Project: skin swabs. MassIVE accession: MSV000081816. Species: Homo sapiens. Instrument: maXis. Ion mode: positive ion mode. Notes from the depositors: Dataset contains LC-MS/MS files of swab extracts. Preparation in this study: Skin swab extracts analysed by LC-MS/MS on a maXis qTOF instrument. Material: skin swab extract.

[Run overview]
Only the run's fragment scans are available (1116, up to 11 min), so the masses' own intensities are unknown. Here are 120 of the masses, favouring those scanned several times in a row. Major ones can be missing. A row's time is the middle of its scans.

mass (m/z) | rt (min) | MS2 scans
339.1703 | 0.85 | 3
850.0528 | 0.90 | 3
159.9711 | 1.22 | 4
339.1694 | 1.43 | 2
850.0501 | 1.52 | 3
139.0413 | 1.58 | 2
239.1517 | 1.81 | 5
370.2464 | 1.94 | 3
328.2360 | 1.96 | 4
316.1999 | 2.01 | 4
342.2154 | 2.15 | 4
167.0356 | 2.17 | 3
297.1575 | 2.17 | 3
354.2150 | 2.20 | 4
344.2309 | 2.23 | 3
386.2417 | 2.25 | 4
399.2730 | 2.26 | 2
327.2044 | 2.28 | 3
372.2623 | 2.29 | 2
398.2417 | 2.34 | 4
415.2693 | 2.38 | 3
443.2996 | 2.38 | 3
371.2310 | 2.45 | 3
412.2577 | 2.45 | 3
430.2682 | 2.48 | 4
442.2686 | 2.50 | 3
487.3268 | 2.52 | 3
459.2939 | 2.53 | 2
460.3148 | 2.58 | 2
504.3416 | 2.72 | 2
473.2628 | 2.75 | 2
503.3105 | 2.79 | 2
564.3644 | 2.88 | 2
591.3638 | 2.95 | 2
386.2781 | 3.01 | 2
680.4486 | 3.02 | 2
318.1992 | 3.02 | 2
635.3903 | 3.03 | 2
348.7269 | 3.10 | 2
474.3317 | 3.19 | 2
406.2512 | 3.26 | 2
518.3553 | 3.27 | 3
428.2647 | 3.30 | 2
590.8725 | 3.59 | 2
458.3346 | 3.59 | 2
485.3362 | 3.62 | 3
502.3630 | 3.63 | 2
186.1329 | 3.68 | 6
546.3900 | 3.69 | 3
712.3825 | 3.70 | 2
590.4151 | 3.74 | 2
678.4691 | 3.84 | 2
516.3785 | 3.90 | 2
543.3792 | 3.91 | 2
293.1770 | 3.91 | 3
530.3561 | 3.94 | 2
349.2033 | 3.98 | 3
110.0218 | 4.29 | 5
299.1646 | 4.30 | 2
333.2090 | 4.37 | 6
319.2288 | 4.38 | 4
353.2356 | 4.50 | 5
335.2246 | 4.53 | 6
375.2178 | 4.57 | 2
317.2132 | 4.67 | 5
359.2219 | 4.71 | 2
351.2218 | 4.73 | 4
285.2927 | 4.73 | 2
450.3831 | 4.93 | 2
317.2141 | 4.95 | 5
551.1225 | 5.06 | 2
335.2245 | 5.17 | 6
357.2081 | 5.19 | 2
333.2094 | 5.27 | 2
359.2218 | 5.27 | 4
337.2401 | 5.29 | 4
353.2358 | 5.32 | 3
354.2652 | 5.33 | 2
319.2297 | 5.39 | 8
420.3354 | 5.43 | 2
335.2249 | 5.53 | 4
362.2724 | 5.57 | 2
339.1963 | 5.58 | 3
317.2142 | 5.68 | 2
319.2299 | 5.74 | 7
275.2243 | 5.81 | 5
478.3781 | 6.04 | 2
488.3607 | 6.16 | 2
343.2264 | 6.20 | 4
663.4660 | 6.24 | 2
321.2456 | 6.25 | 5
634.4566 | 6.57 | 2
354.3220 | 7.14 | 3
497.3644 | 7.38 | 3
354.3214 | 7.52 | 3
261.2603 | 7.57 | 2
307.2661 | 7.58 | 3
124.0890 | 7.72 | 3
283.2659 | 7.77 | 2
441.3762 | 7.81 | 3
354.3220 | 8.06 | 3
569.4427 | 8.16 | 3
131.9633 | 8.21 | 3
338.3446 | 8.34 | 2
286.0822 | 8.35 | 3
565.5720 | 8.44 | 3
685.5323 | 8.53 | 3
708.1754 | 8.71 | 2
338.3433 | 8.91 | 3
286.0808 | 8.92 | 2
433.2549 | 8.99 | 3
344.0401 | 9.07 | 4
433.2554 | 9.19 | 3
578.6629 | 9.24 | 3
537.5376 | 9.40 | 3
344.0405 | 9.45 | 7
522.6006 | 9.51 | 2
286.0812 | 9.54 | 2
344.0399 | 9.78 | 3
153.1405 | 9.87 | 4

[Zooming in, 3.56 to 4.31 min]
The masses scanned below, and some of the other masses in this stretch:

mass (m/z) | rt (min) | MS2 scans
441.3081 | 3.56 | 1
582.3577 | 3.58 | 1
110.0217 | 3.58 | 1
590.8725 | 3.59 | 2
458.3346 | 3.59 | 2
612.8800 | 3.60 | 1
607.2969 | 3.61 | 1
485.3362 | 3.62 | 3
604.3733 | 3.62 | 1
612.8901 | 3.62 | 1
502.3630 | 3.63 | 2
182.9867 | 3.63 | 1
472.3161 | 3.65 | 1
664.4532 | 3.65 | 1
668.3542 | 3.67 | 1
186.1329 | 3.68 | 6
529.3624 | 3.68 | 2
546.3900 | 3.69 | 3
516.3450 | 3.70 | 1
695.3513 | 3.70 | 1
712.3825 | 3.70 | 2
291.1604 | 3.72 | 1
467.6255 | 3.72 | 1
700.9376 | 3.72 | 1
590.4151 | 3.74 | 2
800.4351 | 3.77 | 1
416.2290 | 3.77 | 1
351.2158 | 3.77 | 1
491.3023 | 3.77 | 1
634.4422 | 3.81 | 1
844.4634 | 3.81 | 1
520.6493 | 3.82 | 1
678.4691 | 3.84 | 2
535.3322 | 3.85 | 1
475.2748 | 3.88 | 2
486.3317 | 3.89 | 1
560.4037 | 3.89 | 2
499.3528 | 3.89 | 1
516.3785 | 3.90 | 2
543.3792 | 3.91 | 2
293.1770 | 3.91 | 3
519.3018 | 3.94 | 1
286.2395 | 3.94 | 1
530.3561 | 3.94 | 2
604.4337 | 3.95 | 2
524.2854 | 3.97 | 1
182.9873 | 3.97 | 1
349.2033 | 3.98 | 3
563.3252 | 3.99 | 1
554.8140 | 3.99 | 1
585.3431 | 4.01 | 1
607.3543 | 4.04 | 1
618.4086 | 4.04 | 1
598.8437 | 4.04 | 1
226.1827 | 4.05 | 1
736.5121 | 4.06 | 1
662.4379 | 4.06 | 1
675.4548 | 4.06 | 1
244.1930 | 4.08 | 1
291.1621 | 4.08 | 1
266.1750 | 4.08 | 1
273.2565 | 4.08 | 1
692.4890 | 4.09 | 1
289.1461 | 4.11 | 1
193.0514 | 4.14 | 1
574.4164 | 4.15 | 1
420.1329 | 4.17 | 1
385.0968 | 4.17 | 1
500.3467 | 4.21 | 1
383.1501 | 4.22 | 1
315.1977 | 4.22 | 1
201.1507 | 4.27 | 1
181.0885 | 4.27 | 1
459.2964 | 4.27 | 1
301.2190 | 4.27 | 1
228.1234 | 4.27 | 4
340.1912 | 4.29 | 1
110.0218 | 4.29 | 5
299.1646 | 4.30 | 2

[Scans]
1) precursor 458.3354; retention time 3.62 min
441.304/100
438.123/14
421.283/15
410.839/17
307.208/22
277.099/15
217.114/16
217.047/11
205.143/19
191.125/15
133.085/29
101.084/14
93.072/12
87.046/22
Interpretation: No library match. No formula scored well. Small ions: 93.072 C7H9+, 87.046 C4H7O2+.

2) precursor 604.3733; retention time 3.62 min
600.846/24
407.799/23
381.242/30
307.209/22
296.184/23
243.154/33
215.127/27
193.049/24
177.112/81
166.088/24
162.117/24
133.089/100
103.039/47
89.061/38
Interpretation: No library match. No formula scored well. Small ions: 89.061 C4H9O2+. Commonly read as 89.061 (polyethylene glycol unit), though other structures fit.

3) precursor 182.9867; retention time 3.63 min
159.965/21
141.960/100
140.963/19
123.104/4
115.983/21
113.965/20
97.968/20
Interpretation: Likely inorganic or metal-containing ion.

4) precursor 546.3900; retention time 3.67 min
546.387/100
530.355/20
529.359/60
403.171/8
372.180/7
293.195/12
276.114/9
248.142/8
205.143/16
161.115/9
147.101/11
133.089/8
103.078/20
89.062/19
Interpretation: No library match. No formula scored well. Losses from the precursor: NH3 to 529.359.

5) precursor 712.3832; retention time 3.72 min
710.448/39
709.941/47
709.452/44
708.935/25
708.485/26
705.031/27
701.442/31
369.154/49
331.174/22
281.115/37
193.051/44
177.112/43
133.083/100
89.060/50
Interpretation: Best ion formula, uncertain: C32H58NO16+. A better scan would help confirm this. Much of the strong signal is not assigned to this ion.

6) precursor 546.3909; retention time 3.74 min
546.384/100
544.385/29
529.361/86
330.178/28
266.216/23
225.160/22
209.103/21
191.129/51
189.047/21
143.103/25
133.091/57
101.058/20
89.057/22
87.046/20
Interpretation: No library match. No formula scored well. Losses from the precursor: NH3 to 529.361. Small ions: 87.046 C4H7O2+.

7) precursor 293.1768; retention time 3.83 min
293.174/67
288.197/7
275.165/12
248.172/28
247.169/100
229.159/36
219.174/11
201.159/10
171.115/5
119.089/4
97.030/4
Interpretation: Likely formula C17H24O4 ([M+H]+, ion C17H25O4+).
Peak assignments:
  97.030 = C5H5O2+
  171.115 = C13H15+
  219.174 = C15H23O+ loss of C2H2O3
  229.159 = C16H21O+ loss of CH2O2 + H2O
  247.169 = C16H23O2+ loss of CH2O2
  275.165 = C17H23O3+ loss of H2O
  293.174 = precursor

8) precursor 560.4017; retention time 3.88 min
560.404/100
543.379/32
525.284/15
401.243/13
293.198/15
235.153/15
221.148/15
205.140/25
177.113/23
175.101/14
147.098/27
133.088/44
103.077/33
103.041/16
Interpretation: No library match. No formula scored well. Losses from the precursor: NH3 to 543.379. Small ions: 103.077 C5H11O2+.

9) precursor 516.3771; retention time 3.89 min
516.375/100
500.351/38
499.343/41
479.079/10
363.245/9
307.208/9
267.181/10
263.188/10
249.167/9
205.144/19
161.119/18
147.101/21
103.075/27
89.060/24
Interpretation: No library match. No formula scored well. Small ions: 89.060 C4H9O2+. Commonly read as 89.060 (polyethylene glycol unit), though other structures fit.

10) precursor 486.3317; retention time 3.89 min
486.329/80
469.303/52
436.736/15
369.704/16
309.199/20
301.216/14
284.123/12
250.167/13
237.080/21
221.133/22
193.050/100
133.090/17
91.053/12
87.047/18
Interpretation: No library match. No formula scored well. Losses from the precursor: NH3 to 469.303.

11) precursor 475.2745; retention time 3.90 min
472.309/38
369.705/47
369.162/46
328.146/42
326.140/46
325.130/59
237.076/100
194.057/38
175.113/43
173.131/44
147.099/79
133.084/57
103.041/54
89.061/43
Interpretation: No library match. No formula scored well. Small ions: 89.061 C4H9O2+. Commonly read as 89.061 (polyethylene glycol unit), though other structures fit.

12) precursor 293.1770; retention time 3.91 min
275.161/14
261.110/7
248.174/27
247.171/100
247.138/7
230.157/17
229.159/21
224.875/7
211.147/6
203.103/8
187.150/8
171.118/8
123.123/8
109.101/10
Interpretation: Best ion formula, uncertain: C17H25O4+.
Peak assignments:
  109.101 = C8H13+
  171.118 = C13H15+
  187.150 = C14H19+
  211.147 = C16H19+
  229.159 = C16H21O+ loss of CH2O2 + H2O
  247.171 = C16H23O2+ loss of CH2O2
  275.161 = C17H23O3+ loss of H2O

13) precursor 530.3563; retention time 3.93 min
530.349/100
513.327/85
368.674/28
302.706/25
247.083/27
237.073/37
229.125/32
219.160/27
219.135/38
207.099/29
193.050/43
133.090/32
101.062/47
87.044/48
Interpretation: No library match. No formula scored well. Losses from the precursor: NH3 to 513.327. Small ions: 87.044 C4H7O2+.

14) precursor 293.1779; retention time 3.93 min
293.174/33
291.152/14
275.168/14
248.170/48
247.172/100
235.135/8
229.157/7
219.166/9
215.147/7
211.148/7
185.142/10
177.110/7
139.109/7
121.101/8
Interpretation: The ion is C17H25O4+. A better scan would help confirm this.

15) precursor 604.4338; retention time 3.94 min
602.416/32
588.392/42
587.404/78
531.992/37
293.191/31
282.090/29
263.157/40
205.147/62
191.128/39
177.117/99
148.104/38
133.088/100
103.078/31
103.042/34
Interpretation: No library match. No formula scored well. Losses from the precursor: NH3 to 587.404.

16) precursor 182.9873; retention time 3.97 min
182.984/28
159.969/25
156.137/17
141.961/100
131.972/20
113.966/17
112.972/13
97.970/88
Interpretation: Likely inorganic or metal-containing ion.

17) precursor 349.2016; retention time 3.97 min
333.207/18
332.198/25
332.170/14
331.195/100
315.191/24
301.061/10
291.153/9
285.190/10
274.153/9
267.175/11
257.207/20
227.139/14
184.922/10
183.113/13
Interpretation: The ion is C20H29O5+. A better scan would help confirm this.

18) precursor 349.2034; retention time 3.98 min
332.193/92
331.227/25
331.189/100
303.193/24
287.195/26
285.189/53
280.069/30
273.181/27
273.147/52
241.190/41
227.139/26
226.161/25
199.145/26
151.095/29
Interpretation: Best ion formula, uncertain: C20H29O5+. A better scan would help confirm this. Much of the strong signal is not assigned to this ion.

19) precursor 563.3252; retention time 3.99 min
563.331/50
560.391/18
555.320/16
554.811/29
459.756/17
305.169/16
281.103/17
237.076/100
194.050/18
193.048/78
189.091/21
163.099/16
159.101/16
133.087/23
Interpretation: Best ion formula, uncertain: C24H51O14+. A better scan would help confirm this.

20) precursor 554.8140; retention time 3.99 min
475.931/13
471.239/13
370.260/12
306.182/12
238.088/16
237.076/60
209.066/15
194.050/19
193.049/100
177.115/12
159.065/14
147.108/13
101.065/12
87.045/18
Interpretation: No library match. No formula scored well. Small ions: 87.045 C4H7O2+.

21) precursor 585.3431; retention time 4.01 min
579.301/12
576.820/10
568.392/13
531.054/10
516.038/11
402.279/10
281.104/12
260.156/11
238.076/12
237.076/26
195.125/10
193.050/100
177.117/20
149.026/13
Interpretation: Best ion formula, uncertain: C27H53O13+. A better scan would help confirm this.
Candidates for C27H52O13 [M+H]+, with the chance of each:
  C#CCOCCOCCOCCOCCOCCOCCOCCOCCOCCOCCOCCOCCO: 0.30
  other: 0.70
Peak assignments:
  193.050 = C10H9O4+
  237.076 = C12H13O5+
  281.104 = C14H17O6+

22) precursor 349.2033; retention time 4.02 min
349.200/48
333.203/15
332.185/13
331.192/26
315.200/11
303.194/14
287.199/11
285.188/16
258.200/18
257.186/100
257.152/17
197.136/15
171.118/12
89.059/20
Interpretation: Best ion formula, uncertain: C20H29O5+. Much of the strong signal is not assigned to this ion.

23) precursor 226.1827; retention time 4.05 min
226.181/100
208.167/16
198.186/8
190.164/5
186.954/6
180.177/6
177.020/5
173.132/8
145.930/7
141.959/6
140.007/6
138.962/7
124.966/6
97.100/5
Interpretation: The ion is C13H24NO2+. A better scan would help confirm this.

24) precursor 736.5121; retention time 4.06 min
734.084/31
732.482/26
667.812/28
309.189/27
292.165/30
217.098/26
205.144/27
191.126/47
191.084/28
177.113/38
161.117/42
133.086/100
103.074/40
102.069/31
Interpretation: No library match. Ranked ion formulas (unconfirmed): C38H75NO10P+, score 0.22.

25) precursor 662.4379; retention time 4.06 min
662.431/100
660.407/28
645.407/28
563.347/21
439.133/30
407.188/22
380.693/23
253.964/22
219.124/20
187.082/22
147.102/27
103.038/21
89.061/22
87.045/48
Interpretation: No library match. No formula scored well. Losses from the precursor: NH3 to 645.407. Small ions: 103.038 C4H7O3+, 89.061 C4H9O2+, 87.045 C4H7O2+. Commonly read as 89.061 (polyethylene glycol unit), though other structures fit.

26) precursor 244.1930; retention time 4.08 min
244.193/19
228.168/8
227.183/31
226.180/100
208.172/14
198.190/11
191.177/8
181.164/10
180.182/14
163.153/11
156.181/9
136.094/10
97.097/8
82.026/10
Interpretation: [M+H]+ of C13H25NO3; a weak lead is N-Undecanoylglycine, CCCCCCCCCCC(=O)NCC(=O)O or something close to it. A better scan would help confirm this.
Peak assignments:
  208.172 = C13H22NO+ loss of 2 H2O
  226.180 = C13H24NO2+ loss of H2O
  244.193 = precursor

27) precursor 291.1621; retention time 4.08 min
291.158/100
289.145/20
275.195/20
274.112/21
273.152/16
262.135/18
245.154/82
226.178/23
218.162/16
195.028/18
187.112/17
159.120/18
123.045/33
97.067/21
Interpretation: Best ion formula, uncertain: C17H23O4+. A better scan would help confirm this.

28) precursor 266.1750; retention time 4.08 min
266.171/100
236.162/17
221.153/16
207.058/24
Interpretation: Appears at about the same time as scan 26, and the two masses fit one molecule, C13H25NO3, as [M+H]+ there and [M+Na]+ here. Without that clue: Best ion formula, uncertain: C15H24NO3+.
Peak assignments:
  221.153 = C14H21O2+ loss of CH3NO
  236.162 = C14H22NO2+ loss of CH2O

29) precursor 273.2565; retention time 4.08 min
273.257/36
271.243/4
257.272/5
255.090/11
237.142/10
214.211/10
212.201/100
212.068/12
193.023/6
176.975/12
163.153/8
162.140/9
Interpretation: Best ion formula, uncertain: C15H33N2O2+. A better scan would help confirm this.
Peak assignments:
  212.201 = C13H26NO+ loss of C2H7NO
  273.257 = precursor

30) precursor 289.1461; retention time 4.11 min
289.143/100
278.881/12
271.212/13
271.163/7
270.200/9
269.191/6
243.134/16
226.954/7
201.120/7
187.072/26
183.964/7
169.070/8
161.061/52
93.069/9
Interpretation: The ion is C17H21O4+. A better scan would help confirm this.

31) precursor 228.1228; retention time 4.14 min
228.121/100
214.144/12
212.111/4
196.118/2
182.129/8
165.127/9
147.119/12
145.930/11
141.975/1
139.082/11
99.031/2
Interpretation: Best ion formula, uncertain: C9H19NNaO4+. Another ion of the same compound would help confirm this.

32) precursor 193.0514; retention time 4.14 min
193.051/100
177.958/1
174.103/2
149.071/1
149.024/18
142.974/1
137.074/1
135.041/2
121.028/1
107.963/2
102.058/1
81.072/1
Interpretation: Likely formula C10H8O4 ([M+H]+, ion C10H9O4+). A better scan would help confirm this.
Candidates for C10H8O4 [M+H]+, with the chance of each:
  2,6-bis(ethenoxy)cyclohexa-2,5-diene-1,4-dione, C=COC1=CC(=O)C=C(OC=C)C1=O: 0.07
  2-ethenoxycarbonylbenzoic acid, C=COC(=O)c1ccccc1C(=O)O: 0.03
  other: 0.90
Peak assignments:
  121.028 = C7H5O2+ loss of C3H4O2
  149.024 = C8H5O3+ loss of C2H4O
  193.051 = precursor

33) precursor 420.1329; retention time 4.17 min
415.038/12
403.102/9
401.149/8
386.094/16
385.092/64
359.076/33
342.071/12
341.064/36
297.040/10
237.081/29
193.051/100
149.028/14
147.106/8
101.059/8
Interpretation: Likely formula C20H18O9 ([M+NH4]+, ion C20H22NO9+). A better scan would help confirm this.
Candidates for C20H18O9 [M+NH4]+, with the chance of each:
  O=C(O)c1ccc(C(=O)OCCOC(=O)c2ccc(C(=O)OCCO)cc2)cc1: 0.49
  O=C(O)c1cccc(C(=O)OCCOC(=O)c2ccc(C(=O)OCCO)cc2)c1: 0.04
  other: 0.47
Peak assignments:
  101.059 = C5H9O2+
  193.051 = C10H9O4+
  341.064 = C18H13O7+
  359.076 = C18H15O8+ loss of C2H7NO
  385.092 = C20H17O8+ loss of H2O + NH3
  403.102 = C20H19O9+ loss of NH3

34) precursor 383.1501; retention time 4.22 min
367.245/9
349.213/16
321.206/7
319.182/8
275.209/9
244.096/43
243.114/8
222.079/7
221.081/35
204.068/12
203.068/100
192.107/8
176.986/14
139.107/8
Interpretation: Best ion formula, uncertain: C20H24NaO6+. Another ion of the same compound would help confirm this.
Peak assignments:
  221.081 = C12H13O4+

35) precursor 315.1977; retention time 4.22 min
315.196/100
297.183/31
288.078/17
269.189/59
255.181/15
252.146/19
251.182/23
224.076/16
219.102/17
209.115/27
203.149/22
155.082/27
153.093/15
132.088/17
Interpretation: Best ion formula, uncertain: C20H27O3+.

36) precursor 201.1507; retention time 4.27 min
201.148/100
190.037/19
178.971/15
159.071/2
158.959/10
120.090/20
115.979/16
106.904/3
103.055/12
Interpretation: The ion is C11H21O3+. A better scan would help confirm this.

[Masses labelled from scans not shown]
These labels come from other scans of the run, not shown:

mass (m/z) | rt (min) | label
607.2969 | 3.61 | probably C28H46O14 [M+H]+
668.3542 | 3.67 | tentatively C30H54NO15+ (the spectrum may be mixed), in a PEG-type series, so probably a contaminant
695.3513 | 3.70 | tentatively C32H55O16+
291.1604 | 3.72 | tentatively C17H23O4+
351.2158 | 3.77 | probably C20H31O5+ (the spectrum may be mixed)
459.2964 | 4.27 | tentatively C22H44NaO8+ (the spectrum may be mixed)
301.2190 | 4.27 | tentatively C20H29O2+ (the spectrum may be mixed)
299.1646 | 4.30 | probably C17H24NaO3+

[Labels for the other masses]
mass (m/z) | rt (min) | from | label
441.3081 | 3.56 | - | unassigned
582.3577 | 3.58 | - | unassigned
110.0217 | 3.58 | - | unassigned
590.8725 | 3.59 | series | likely an ethoxylated polymer, in a series with steps of C2H4O
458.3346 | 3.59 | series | likely an ethoxylated polymer, in a series with steps of C2H4O
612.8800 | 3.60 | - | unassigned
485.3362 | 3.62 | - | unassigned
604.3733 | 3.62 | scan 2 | unassigned
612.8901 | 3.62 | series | likely an ethoxylated polymer, in a series with steps of C2H4O
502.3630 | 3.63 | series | likely an ethoxylated polymer, in a series with steps of C2H4O
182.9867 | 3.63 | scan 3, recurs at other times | probably an inorganic or metal-containing ion (perhaps background, or a peak's tail)
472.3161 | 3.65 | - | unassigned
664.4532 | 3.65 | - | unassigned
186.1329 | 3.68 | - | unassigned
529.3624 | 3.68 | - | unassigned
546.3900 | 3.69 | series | likely an ethoxylated polymer, in a series with steps of C2H4O
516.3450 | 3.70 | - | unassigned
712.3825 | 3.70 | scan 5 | tentatively C32H58NO16+ (the spectrum may be mixed), in a PEG-type series, so probably a contaminant
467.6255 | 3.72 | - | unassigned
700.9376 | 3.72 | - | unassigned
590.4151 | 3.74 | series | likely an ethoxylated polymer, in a series with steps of C2H4O
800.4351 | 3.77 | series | likely an ethoxylated polymer, in a series with steps of C2H4O
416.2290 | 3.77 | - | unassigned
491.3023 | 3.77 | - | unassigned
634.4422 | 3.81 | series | likely an ethoxylated polymer, in a series with steps of C2H4O
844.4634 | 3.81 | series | likely an ethoxylated polymer, in a series with steps of C2H4O
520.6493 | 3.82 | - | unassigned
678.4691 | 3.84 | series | likely an ethoxylated polymer, in a series with steps of C2H4O
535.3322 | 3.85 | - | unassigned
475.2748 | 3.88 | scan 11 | unassigned
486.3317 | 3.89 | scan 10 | unassigned
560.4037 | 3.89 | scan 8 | unassigned
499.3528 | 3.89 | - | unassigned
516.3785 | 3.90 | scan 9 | unassigned
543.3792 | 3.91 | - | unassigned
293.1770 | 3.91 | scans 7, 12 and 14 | probably C17H24O4 [M+H]+
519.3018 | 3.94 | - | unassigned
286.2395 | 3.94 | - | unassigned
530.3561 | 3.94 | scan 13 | unassigned
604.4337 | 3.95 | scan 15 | unassigned
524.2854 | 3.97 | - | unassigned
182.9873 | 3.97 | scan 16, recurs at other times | probably an inorganic or metal-containing ion (perhaps background, or a peak's tail)
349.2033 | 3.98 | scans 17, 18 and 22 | probably C20H29O5+
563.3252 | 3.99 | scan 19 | tentatively C24H51O14+
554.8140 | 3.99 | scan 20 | unassigned
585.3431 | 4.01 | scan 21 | tentatively C27H53O13+
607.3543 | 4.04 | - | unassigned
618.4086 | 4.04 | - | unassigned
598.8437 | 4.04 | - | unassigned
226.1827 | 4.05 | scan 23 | probably C13H24NO2+
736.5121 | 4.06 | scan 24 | unassigned
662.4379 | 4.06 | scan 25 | unassigned
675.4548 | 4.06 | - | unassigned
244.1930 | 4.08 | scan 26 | tentatively N-Undecanoylglycine or an isomer, C13H25NO3 [M+H]+
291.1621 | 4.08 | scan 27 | tentatively C17H23O4+
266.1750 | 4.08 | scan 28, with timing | tentatively C15H24NO3+, though it may just be [M+Na]+ of the molecule that gives 244.1930 (tentatively N-Undecanoylglycine or an isomer)
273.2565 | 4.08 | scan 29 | tentatively C15H33N2O2+
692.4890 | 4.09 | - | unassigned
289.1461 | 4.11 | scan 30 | probably C17H21O4+
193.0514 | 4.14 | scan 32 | probably C10H8O4 [M+H]+
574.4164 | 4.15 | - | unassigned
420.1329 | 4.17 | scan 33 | probably C20H18O9 [M+NH4]+
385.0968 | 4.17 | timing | probably [M+H-H2O]+ of the molecule that gives 420.1329 (C20H18O9)
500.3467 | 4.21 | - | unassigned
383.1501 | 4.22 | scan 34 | tentatively C20H24NaO6+
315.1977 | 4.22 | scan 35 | tentatively C20H27O3+
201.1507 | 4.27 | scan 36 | probably C11H21O3+
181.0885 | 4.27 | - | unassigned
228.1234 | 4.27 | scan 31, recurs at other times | tentatively C9H19NNaO4+ (perhaps background, or a peak's tail)
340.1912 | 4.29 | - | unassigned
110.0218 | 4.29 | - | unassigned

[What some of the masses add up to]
- At 4.17 min, 2 masses probably come from one molecule, C20H18O9: 420.1329 [M+NH4]+ and 385.0968 [M+H-H2O]+.